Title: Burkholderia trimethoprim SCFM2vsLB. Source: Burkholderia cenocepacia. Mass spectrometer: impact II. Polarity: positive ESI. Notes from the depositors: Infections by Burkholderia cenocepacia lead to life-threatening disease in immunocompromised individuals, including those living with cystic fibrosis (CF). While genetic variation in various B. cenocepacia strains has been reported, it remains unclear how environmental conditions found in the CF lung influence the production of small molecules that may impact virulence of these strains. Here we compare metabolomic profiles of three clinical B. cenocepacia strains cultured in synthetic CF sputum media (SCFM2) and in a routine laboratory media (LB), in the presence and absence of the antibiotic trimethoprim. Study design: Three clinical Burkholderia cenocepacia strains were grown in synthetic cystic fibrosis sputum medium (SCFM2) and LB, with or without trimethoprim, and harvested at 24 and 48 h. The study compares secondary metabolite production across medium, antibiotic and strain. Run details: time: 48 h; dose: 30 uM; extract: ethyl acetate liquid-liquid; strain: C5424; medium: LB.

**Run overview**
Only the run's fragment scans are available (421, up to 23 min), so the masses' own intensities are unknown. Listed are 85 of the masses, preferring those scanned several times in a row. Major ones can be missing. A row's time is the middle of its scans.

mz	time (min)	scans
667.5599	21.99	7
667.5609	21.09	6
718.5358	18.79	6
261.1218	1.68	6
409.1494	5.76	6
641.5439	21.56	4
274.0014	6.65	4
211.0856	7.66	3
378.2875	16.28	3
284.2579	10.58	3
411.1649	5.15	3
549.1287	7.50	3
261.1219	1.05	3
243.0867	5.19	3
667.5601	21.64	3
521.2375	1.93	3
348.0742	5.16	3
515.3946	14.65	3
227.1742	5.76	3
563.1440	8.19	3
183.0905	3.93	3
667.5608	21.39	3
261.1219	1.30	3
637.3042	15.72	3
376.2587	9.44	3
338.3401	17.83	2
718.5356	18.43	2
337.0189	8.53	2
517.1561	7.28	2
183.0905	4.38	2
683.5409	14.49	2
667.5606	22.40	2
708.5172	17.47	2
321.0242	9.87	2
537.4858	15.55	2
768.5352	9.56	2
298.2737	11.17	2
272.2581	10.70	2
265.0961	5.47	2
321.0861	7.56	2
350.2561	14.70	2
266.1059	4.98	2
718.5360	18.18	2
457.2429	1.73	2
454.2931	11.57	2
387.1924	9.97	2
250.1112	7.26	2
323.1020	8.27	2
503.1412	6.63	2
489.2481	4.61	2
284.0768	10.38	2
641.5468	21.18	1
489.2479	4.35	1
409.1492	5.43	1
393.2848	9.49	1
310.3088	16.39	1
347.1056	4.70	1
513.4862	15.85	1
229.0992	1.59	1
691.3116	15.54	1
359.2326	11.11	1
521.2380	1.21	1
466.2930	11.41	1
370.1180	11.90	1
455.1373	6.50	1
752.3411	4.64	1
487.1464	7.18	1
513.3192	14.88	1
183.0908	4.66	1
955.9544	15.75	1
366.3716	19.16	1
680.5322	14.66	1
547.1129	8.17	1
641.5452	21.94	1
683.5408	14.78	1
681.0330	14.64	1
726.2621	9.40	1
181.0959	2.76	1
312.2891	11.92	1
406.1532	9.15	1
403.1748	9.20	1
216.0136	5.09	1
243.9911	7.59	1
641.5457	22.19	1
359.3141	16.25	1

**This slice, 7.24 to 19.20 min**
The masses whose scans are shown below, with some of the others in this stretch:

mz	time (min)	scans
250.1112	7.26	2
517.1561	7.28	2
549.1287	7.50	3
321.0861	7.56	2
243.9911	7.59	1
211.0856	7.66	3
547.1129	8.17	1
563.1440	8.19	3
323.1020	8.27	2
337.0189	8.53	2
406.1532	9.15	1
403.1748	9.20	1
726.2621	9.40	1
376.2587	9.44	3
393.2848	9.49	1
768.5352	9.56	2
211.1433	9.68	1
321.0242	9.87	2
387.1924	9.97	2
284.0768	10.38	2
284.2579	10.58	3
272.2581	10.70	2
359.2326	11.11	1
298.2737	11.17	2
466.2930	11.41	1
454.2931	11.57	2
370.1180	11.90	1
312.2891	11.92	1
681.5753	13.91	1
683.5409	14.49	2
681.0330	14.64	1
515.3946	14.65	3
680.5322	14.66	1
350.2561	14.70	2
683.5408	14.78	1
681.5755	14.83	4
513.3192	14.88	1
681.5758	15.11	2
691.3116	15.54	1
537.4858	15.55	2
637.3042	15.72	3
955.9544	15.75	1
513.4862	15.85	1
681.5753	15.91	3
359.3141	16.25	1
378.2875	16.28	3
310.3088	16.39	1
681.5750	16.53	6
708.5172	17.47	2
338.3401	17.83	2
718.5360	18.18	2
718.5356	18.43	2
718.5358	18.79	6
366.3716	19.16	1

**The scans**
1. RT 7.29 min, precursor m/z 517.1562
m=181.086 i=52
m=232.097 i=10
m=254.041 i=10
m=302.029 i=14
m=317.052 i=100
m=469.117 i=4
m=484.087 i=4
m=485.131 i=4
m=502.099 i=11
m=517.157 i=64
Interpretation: Ion formula probably C24H29N4O5S2+. Estimated probability 0.77.
Assigned peaks: 517.157 = C24H29N4O5S2+ (precursor) | 485.131 = C23H25N4O4S2+ (CH4O lost) | 302.029 = C15H12NO2S2+ | 181.086 = C10H13O3+

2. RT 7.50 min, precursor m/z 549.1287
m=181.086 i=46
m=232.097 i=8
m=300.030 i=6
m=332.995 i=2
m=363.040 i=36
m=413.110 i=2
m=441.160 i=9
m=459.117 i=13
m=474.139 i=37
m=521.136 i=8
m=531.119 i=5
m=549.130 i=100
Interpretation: Mass differences fit H2O to 531.119, CO to 521.136. Formula candidates: C24H25N2O13+ 0.09.

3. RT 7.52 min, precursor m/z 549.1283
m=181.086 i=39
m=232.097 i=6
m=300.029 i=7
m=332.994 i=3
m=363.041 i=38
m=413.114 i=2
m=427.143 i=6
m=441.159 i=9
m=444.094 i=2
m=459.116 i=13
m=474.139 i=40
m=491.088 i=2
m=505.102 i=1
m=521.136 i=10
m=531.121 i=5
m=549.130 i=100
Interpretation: Formula candidates: C24H25N2O13+ 0.09.

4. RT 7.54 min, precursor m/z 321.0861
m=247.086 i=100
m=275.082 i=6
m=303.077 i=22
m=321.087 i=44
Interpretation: C18H13N2O4+; most likely C18H12N2O4 as [M+H]+. No structure assigned. Estimated probability 0.72.
Assigned peaks: 321.087 = C18H13N2O4+ (precursor) | 303.077 = C18H11N2O3+ (H2O lost) | 275.082 = C17H11N2O2+ (CH2O2 lost) | 247.086 = C16H11N2O+ (C2H2O3 lost)

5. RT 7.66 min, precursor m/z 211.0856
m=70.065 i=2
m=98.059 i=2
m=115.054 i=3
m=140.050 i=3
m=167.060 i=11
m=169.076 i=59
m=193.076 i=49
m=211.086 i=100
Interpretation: Likely 1-acetyl beta carboline, CC(=O)c1nccc2c1[nH]c1ccccc12 (C13H10N2O, [M+H]+). Estimated probability 0.74.
Structure candidates for C13H10N2O [M+H]+, most likely first: 1-acetyl beta carboline, CC(=O)c1nccc2c1[nH]c1ccccc12 (74%) | 1-(3H-benzo[e]benzimidazol-2-yl)ethanone, CC(=O)c1nc2c(ccc3ccccc32)[nH]1 (5%) | not listed (21%)
Assigned peaks: 211.086 = C13H11N2O+ (precursor) | 193.076 = C13H9N2+ (H2O lost) | 169.076 = C11H9N2+ (C2H2O lost) | 167.060 = C11H7N2+ (C2H4O lost) | 140.050 = C10H6N+ (C3H5NO lost) | 115.054 = C9H7+ (C4H4N2O lost)

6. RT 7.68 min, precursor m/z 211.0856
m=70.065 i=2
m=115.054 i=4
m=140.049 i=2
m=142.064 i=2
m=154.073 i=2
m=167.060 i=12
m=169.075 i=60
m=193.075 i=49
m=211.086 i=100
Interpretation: Likely 1-acetyl beta carboline, CC(=O)c1nccc2c1[nH]c1ccccc12 (C13H10N2O, [M+H]+). Estimated probability 0.74.
Structure candidates for C13H10N2O [M+H]+, most likely first: 1-acetyl beta carboline, CC(=O)c1nccc2c1[nH]c1ccccc12 (74%) | 1-(3H-benzo[e]benzimidazol-2-yl)ethanone, CC(=O)c1nc2c(ccc3ccccc32)[nH]1 (5%) | not listed (21%)
Assigned peaks: 211.086 = C13H11N2O+ (precursor) | 193.075 = C13H9N2+ (H2O lost) | 169.075 = C11H9N2+ (C2H2O lost) | 167.060 = C11H7N2+ (C2H4O lost) | 115.054 = C9H7+ (C4H4N2O lost)

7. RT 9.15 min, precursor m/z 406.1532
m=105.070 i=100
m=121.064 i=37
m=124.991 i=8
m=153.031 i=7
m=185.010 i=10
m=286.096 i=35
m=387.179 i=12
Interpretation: Formula candidates: C17H28NO8S+ 0.17.

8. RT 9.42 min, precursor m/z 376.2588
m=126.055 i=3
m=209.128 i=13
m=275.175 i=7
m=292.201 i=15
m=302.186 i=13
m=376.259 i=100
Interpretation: Tentatively CC(C)(C)C(=O)Nc1cc(NC(=O)C(C)(C)C)cc(NC(=O)C(C)(C)C)c1 (C21H33N3O3, [M+H]+). Estimated probability 0.66.
Structure candidates for C21H33N3O3 [M+H]+, most likely first: CC(C)(C)C(=O)Nc1cc(NC(=O)C(C)(C)C)cc(NC(=O)C(C)(C)C)c1 (66%) | not listed (34%)
Assigned peaks: 376.259 = C21H34N3O3+ (precursor) | 302.186 = C17H24N3O2+ (C4H10O lost) | 275.175 = C16H23N2O2+ (C5H11NO lost) | 209.128 = C11H17N2O2+ (C10H17NO lost) | 126.055 = C6H8NO2+

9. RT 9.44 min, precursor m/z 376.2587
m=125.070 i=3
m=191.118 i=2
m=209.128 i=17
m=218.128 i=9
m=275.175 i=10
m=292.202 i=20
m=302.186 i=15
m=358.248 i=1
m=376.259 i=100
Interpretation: Tentatively CC(C)(C)C(=O)Nc1cc(NC(=O)C(C)(C)C)cc(NC(=O)C(C)(C)C)c1 (C21H33N3O3, [M+H]+). Estimated probability 0.69. Likely class: Benzene and substituted derivatives.
Structure candidates for C21H33N3O3 [M+H]+, most likely first: CC(C)(C)C(=O)Nc1cc(NC(=O)C(C)(C)C)cc(NC(=O)C(C)(C)C)c1 (69%) | not listed (31%)
Assigned peaks: 376.259 = C21H34N3O3+ (precursor) | 302.186 = C17H24N3O2+ (C4H10O lost) | 275.175 = C16H23N2O2+ (C5H11NO lost) | 218.128 = C12H16N3O+ (C9H18O2 lost) | 209.128 = C11H17N2O2+ (C10H17NO lost) | 191.118 = C11H15N2O+ (C10H19NO2 lost) | 125.070 = C6H9N2O+

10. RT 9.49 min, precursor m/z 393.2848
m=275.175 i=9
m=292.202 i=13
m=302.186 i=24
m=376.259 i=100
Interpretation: Appears at about the same time as scan 8, and the two masses fit one molecule, C21H33N3O3, as [M+H]+ there and [M+NH4]+ here. Tentatively CC(C)(C)C(=O)Nc1cc(NC(=O)C(C)(C)C)cc(NC(=O)C(C)(C)C)c1 (C21H33N3O3, [M+NH4]+). Estimated probability 0.65.
Structure candidates for C21H33N3O3 [M+NH4]+, most likely first: CC(C)(C)C(=O)Nc1cc(NC(=O)C(C)(C)C)cc(NC(=O)C(C)(C)C)c1 (65%) | not listed (35%)
Assigned peaks: 376.259 = C21H34N3O3+ (NH3 lost) | 292.202 = C16H26N3O2+ (C5H11NO lost) | 275.175 = C16H23N2O2+ (C5H14N2O lost)

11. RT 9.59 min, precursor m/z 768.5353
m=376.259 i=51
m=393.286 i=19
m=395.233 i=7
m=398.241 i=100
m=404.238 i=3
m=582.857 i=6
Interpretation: Ion formula probably C42H70N7O6+. This ion alone may not settle the call. Estimated probability 0.60.

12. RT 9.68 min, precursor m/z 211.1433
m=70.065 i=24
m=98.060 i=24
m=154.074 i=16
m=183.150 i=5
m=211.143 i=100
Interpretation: Tentatively Cyclo(proline-leucine), CC(C)CC1NC(=O)C2CCCN2C1=O or a related isomer (C11H18N2O2, [M+H]+). Estimated probability 0.68. Likely class: Carboxylic acids and derivatives.
Assigned peaks: 211.143 = C11H19N2O2+ (precursor) | 183.150 = C10H19N2O+ (CO lost) | 98.060 = C5H8NO+ (C6H11NO lost) | 70.065 = C4H8N+ (C7H11NO2 lost)

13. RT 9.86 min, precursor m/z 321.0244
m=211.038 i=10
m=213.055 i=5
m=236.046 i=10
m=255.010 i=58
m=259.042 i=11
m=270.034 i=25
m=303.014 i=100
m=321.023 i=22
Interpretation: Reads as metal adduct ion. Estimated probability 0.56.

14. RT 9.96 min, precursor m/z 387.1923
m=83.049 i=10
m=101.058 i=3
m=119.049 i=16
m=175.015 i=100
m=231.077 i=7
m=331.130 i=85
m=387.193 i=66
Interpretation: Ion formula probably C21H27N2O5+. A better scan would help confirm this. Estimated probability 0.74.
Assigned peaks: 387.193 = C21H27N2O5+ (precursor) | 331.130 = C17H19N2O5+ (C4H8 lost) | 231.077 = C12H11N2O3+ (C9H16O2 lost) | 119.049 = C8H7O+ | 83.049 = C5H7O+

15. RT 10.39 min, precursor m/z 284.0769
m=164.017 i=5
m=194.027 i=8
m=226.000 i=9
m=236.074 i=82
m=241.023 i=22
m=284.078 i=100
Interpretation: C13H18NO2S2+; most likely C13H17NO2S2 as [M+H]+. No structure assigned. Estimated probability 0.86.
Assigned peaks: 284.078 = C13H18NO2S2+ (precursor) | 236.074 = C12H14NO2S+ (CH4S lost) | 226.000 = C9H8NO2S2+ (C4H10 lost)

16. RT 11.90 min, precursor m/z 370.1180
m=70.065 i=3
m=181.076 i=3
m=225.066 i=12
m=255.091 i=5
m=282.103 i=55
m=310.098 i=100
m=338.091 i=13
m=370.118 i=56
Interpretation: Tentatively COC(=O)c1cc2c([nH]c3ccccc32)c(C(=O)c2c[nH]c3ccccc23)n1 or a related isomer (C22H15N3O3, [M+H]+). Estimated probability 0.51.
Structure candidates for C22H15N3O3 [M+H]+, most likely first: COC(=O)c1cc2c([nH]c3ccccc32)c(C(=O)c2c[nH]c3ccccc23)n1 (41%) | COC(=O)c1cc2c([nH]c3ccccc32)c(=O)c(-c2c[nH]c3ccccc23)n1 (in silico) (6%) | not listed (53%)
Assigned peaks: 370.118 = C22H16N3O3+ (precursor) | 338.091 = C21H12N3O2+ (CH4O lost) | 310.098 = C20H12N3O+ (C2H4O2 lost) | 282.103 = C19H12N3+ (C3H4O3 lost) | 255.091 = C18H11N2+ (C4H5NO3 lost)

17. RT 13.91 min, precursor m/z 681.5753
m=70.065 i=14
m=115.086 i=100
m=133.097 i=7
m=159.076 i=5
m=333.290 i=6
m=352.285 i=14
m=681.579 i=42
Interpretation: Tentatively CCCCCCCCCCCCCC(CC(=O)NC(CCCN)C(=O)O)OC(=O)CC(O)CCCCCCCC1CC1CCCCCC or a related isomer (C40H76N2O6, [M+H]+). Estimated probability 0.51. Likely class: Carboxylic acids and derivatives.
Assigned peaks: 681.579 = C40H77N2O6+ (precursor) | 333.290 = C21H37N2O+ | 159.076 = C6H11N2O3+ | 133.097 = C5H13N2O2+ | 115.086 = C5H11N2O+ | 70.065 = C4H8N+

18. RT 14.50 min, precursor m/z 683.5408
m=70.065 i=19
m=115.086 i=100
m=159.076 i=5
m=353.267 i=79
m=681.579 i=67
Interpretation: Low-mass fragments fit 115.086 C5H11N2O+, 70.065 C4H8N+.

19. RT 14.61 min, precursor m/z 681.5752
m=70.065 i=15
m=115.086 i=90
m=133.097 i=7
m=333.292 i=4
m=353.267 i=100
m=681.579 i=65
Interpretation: Tentatively CCCCCCCCCCCCCC(CC(=O)NC(CCCN)C(=O)O)OC(=O)C(O)CCCCCCCCC1CC1CCCCCC or a related isomer (C40H76N2O6, [M+H]+). Estimated probability 0.51.
Structure candidates for C40H76N2O6 [M+H]+, most likely first: CCCCCCCCCCCCCC(CC(=O)NC(CCCN)C(=O)O)OC(=O)C(O)CCCCCCCCC1CC1CCCCCC (32%) | CCCCCCCCCCCCCC(CC(=O)NC(CCCN)C(=O)O)OC(=O)CC(O)CCCCCCCC1CC1CCCCCC (32%) | not listed (36%)
Assigned peaks: 681.579 = C40H77N2O6+ (precursor) | 353.267 = C21H37O4+ | 333.292 = C21H37N2O+ | 133.097 = C5H13N2O2+ | 115.086 = C5H11N2O+ | 70.065 = C4H8N+

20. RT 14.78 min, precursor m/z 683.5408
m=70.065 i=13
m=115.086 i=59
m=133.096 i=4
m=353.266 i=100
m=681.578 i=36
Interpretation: Low-mass fragments fit 115.086 C5H11N2O+, 70.065 C4H8N+.

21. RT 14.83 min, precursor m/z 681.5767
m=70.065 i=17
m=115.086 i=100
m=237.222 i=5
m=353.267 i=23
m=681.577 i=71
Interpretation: Tentatively CCCCCCCCCCCCCC(CC(=O)NC(CCCN)C(=O)O)OC(=O)C(O)CCCCCCCCC1CC1CCCCCC or a related isomer (C40H76N2O6, [M+H]+). Estimated probability 0.51.
Structure candidates for C40H76N2O6 [M+H]+, most likely first: CCCCCCCCCCCCCC(CC(=O)NC(CCCN)C(=O)O)OC(=O)C(O)CCCCCCCCC1CC1CCCCCC (32%) | CCCCCCCCCCCCCC(CC(=O)NC(CCCN)C(=O)O)OC(=O)CC(O)CCCCCCCC1CC1CCCCCC (32%) | not listed (36%)
Assigned peaks: 681.577 = C40H77N2O6+ (precursor) | 237.222 = C16H29O+ | 115.086 = C5H11N2O+ | 70.065 = C4H8N+

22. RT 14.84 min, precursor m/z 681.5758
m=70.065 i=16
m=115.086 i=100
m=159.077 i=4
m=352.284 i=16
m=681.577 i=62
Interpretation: Tentatively CCCCCCCCCCCCCC(CC(=O)NC(CCCN)C(=O)O)OC(=O)CC(O)CCCCCCCC1CC1CCCCCC or a related isomer (C40H76N2O6, [M+H]+). Estimated probability 0.51. Likely class: Carboxylic acids and derivatives.
Assigned peaks: 681.577 = C40H77N2O6+ (precursor) | 352.284 = C21H38NO3+ | 159.077 = C6H11N2O3+ | 115.086 = C5H11N2O+ | 70.065 = C4H8N+

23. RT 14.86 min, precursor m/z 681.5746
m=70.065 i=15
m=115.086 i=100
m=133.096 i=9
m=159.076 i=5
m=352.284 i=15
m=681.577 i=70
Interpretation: Tentatively CCCCCCCCCCCCCC(CC(=O)NC(CCCN)C(=O)O)OC(=O)CC(O)CCCCCCCC1CC1CCCCCC or a related isomer (C40H76N2O6, [M+H]+). Estimated probability 0.51. Likely class: Carboxylic acids and derivatives.
Assigned peaks: 681.577 = C40H77N2O6+ (precursor) | 352.284 = C21H38NO3+ | 159.076 = C6H11N2O3+ | 133.096 = C5H13N2O2+ | 115.086 = C5H11N2O+ | 70.065 = C4H8N+

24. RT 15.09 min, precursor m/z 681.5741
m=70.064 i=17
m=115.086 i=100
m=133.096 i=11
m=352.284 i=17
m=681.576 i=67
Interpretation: Tentatively CCCCCCCCCCCCCC(CC(=O)NC(CCCN)C(=O)O)OC(=O)CC(O)CCCCCCCC1CC1CCCCCC or a related isomer (C40H76N2O6, [M+H]+). Estimated probability 0.51. Likely class: Carboxylic acids and derivatives.
Assigned peaks: 681.576 = C40H77N2O6+ (precursor) | 352.284 = C21H38NO3+ | 133.096 = C5H13N2O2+ | 115.086 = C5H11N2O+ | 70.064 = C4H8N+

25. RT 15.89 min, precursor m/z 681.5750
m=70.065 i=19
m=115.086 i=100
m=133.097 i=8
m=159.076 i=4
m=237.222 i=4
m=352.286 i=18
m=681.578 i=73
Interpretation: Tentatively CCCCCCCCCCCCCC(CC(=O)NC(CCCN)C(=O)O)OC(=O)CC(O)CCCCCCCC1CC1CCCCCC or a related isomer (C40H76N2O6, [M+H]+). Estimated probability 0.51. Likely class: Carboxylic acids and derivatives.
Assigned peaks: 681.578 = C40H77N2O6+ (precursor) | 159.076 = C6H11N2O3+ | 133.097 = C5H13N2O2+ | 115.086 = C5H11N2O+ | 70.065 = C4H8N+

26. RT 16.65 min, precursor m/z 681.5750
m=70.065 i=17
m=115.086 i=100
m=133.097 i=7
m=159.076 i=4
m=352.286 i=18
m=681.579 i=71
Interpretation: Tentatively CCCCCCCCCCCCCC(CC(=O)NC(CCCN)C(=O)O)OC(=O)CC(O)CCCCCCCC1CC1CCCCCC or a related isomer (C40H76N2O6, [M+H]+). Estimated probability 0.51. Likely class: Carboxylic acids and derivatives.
Assigned peaks: 681.579 = C40H77N2O6+ (precursor) | 159.076 = C6H11N2O3+ | 133.097 = C5H13N2O2+ | 115.086 = C5H11N2O+ | 70.065 = C4H8N+

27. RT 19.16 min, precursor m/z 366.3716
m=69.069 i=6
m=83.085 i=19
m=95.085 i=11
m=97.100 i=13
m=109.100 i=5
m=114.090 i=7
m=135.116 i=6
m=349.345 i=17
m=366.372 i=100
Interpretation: C24H48NO+; most likely C24H47NO as [M+H]+. No structure assigned. Estimated probability 0.93.
Assigned peaks: 366.372 = C24H48NO+ (precursor) | 349.345 = C24H45O+ (NH3 lost) | 135.116 = C10H15+ | 114.090 = C6H12NO+ | 109.100 = C8H13+ | 97.100 = C7H13+ | 95.085 = C7H11+ | 83.085 = C6H11+ | 69.069 = C5H9+

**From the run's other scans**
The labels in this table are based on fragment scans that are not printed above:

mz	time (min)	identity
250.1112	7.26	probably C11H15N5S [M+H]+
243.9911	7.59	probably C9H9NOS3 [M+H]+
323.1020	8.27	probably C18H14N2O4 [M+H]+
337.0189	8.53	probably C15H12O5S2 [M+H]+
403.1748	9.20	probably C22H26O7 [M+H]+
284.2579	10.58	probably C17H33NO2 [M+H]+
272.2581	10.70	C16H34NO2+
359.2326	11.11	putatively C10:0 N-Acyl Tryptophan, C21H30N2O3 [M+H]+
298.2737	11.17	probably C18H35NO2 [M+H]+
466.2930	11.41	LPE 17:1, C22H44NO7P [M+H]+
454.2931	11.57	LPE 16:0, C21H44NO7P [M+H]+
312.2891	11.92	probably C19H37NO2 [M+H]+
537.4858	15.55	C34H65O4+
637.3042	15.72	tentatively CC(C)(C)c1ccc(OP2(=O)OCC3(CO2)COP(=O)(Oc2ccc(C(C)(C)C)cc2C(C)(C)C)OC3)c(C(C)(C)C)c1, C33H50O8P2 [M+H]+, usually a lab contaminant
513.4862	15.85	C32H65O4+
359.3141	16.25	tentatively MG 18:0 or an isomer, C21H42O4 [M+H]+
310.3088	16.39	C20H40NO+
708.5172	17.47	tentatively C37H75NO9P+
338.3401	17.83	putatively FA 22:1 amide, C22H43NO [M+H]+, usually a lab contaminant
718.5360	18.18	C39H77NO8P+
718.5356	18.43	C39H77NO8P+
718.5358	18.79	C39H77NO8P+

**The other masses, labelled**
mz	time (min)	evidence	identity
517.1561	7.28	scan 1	tentatively C24H29N4O5S2+
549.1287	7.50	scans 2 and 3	not assigned
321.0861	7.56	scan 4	probably C18H12N2O4 [M+H]+
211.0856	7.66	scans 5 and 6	likely 1-acetyl beta carboline, C13H10N2O [M+H]+
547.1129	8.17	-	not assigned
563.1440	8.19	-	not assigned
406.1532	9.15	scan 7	not assigned
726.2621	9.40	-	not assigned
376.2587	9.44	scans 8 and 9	tentatively CC(C)(C)C(=O)Nc1cc(NC(=O)C(C)(C)C)cc(NC(=O)C(C)(C)C)c1, C21H33N3O3 [M+H]+, usually a lab contaminant
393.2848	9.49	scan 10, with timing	probably [M+NH4]+ of the molecule that gives 376.2587 (C21H33N3O3), usually a lab contaminant
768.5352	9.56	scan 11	tentatively C42H70N7O6+
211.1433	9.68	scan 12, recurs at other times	tentatively Cyclo(proline-leucine) or an isomer, C11H18N2O2 [M+H]+ (perhaps background, or a peak's tail)
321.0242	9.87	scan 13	probably a metal adduct ion
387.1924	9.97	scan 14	tentatively C21H27N2O5+
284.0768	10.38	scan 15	probably C13H17NO2S2 [M+H]+
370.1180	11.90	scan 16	tentatively COC(=O)c1cc2c([nH]c3ccccc32)c(C(=O)c2c[nH]c3ccccc23)n1 or an isomer, C22H15N3O3 [M+H]+
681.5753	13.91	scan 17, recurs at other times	tentatively CCCCCCCCCCCCCC(CC(=O)NC(CCCN)C(=O)O)OC(=O)CC(O)CCCCCCCC1CC1CCCCCC or an isomer, C40H76N2O6 [M+H]+ (perhaps background, or a peak's tail)
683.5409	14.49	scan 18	not assigned
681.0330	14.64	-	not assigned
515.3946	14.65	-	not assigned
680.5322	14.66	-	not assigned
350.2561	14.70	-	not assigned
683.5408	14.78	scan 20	not assigned
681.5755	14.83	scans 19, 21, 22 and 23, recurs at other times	tentatively CCCCCCCCCCCCCC(CC(=O)NC(CCCN)C(=O)O)OC(=O)C(O)CCCCCCCCC1CC1CCCCCC or an isomer, C40H76N2O6 [M+H]+ (perhaps background, or a peak's tail)
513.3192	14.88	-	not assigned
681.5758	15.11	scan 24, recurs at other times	tentatively CCCCCCCCCCCCCC(CC(=O)NC(CCCN)C(=O)O)OC(=O)CC(O)CCCCCCCC1CC1CCCCCC or an isomer, C40H76N2O6 [M+H]+ (perhaps background, or a peak's tail)
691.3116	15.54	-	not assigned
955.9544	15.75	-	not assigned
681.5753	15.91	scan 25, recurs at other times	tentatively CCCCCCCCCCCCCC(CC(=O)NC(CCCN)C(=O)O)OC(=O)CC(O)CCCCCCCC1CC1CCCCCC or an isomer, C40H76N2O6 [M+H]+ (perhaps background, or a peak's tail)
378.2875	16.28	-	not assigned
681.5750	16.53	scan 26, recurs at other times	tentatively CCCCCCCCCCCCCC(CC(=O)NC(CCCN)C(=O)O)OC(=O)CC(O)CCCCCCCC1CC1CCCCCC or an isomer, C40H76N2O6 [M+H]+ (perhaps background, or a peak's tail)
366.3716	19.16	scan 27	probably C24H47NO [M+H]+

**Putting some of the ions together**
- At 9.44 min, 2 masses probably come from one molecule, tentatively CC(C)(C)C(=O)Nc1cc(NC(=O)C(C)(C)C)cc(NC(=O)C(C)(C)C)c1 (C21H33N3O3), usually a lab contaminant: 376.2587 [M+H]+ and 393.2848 [M+NH4]+.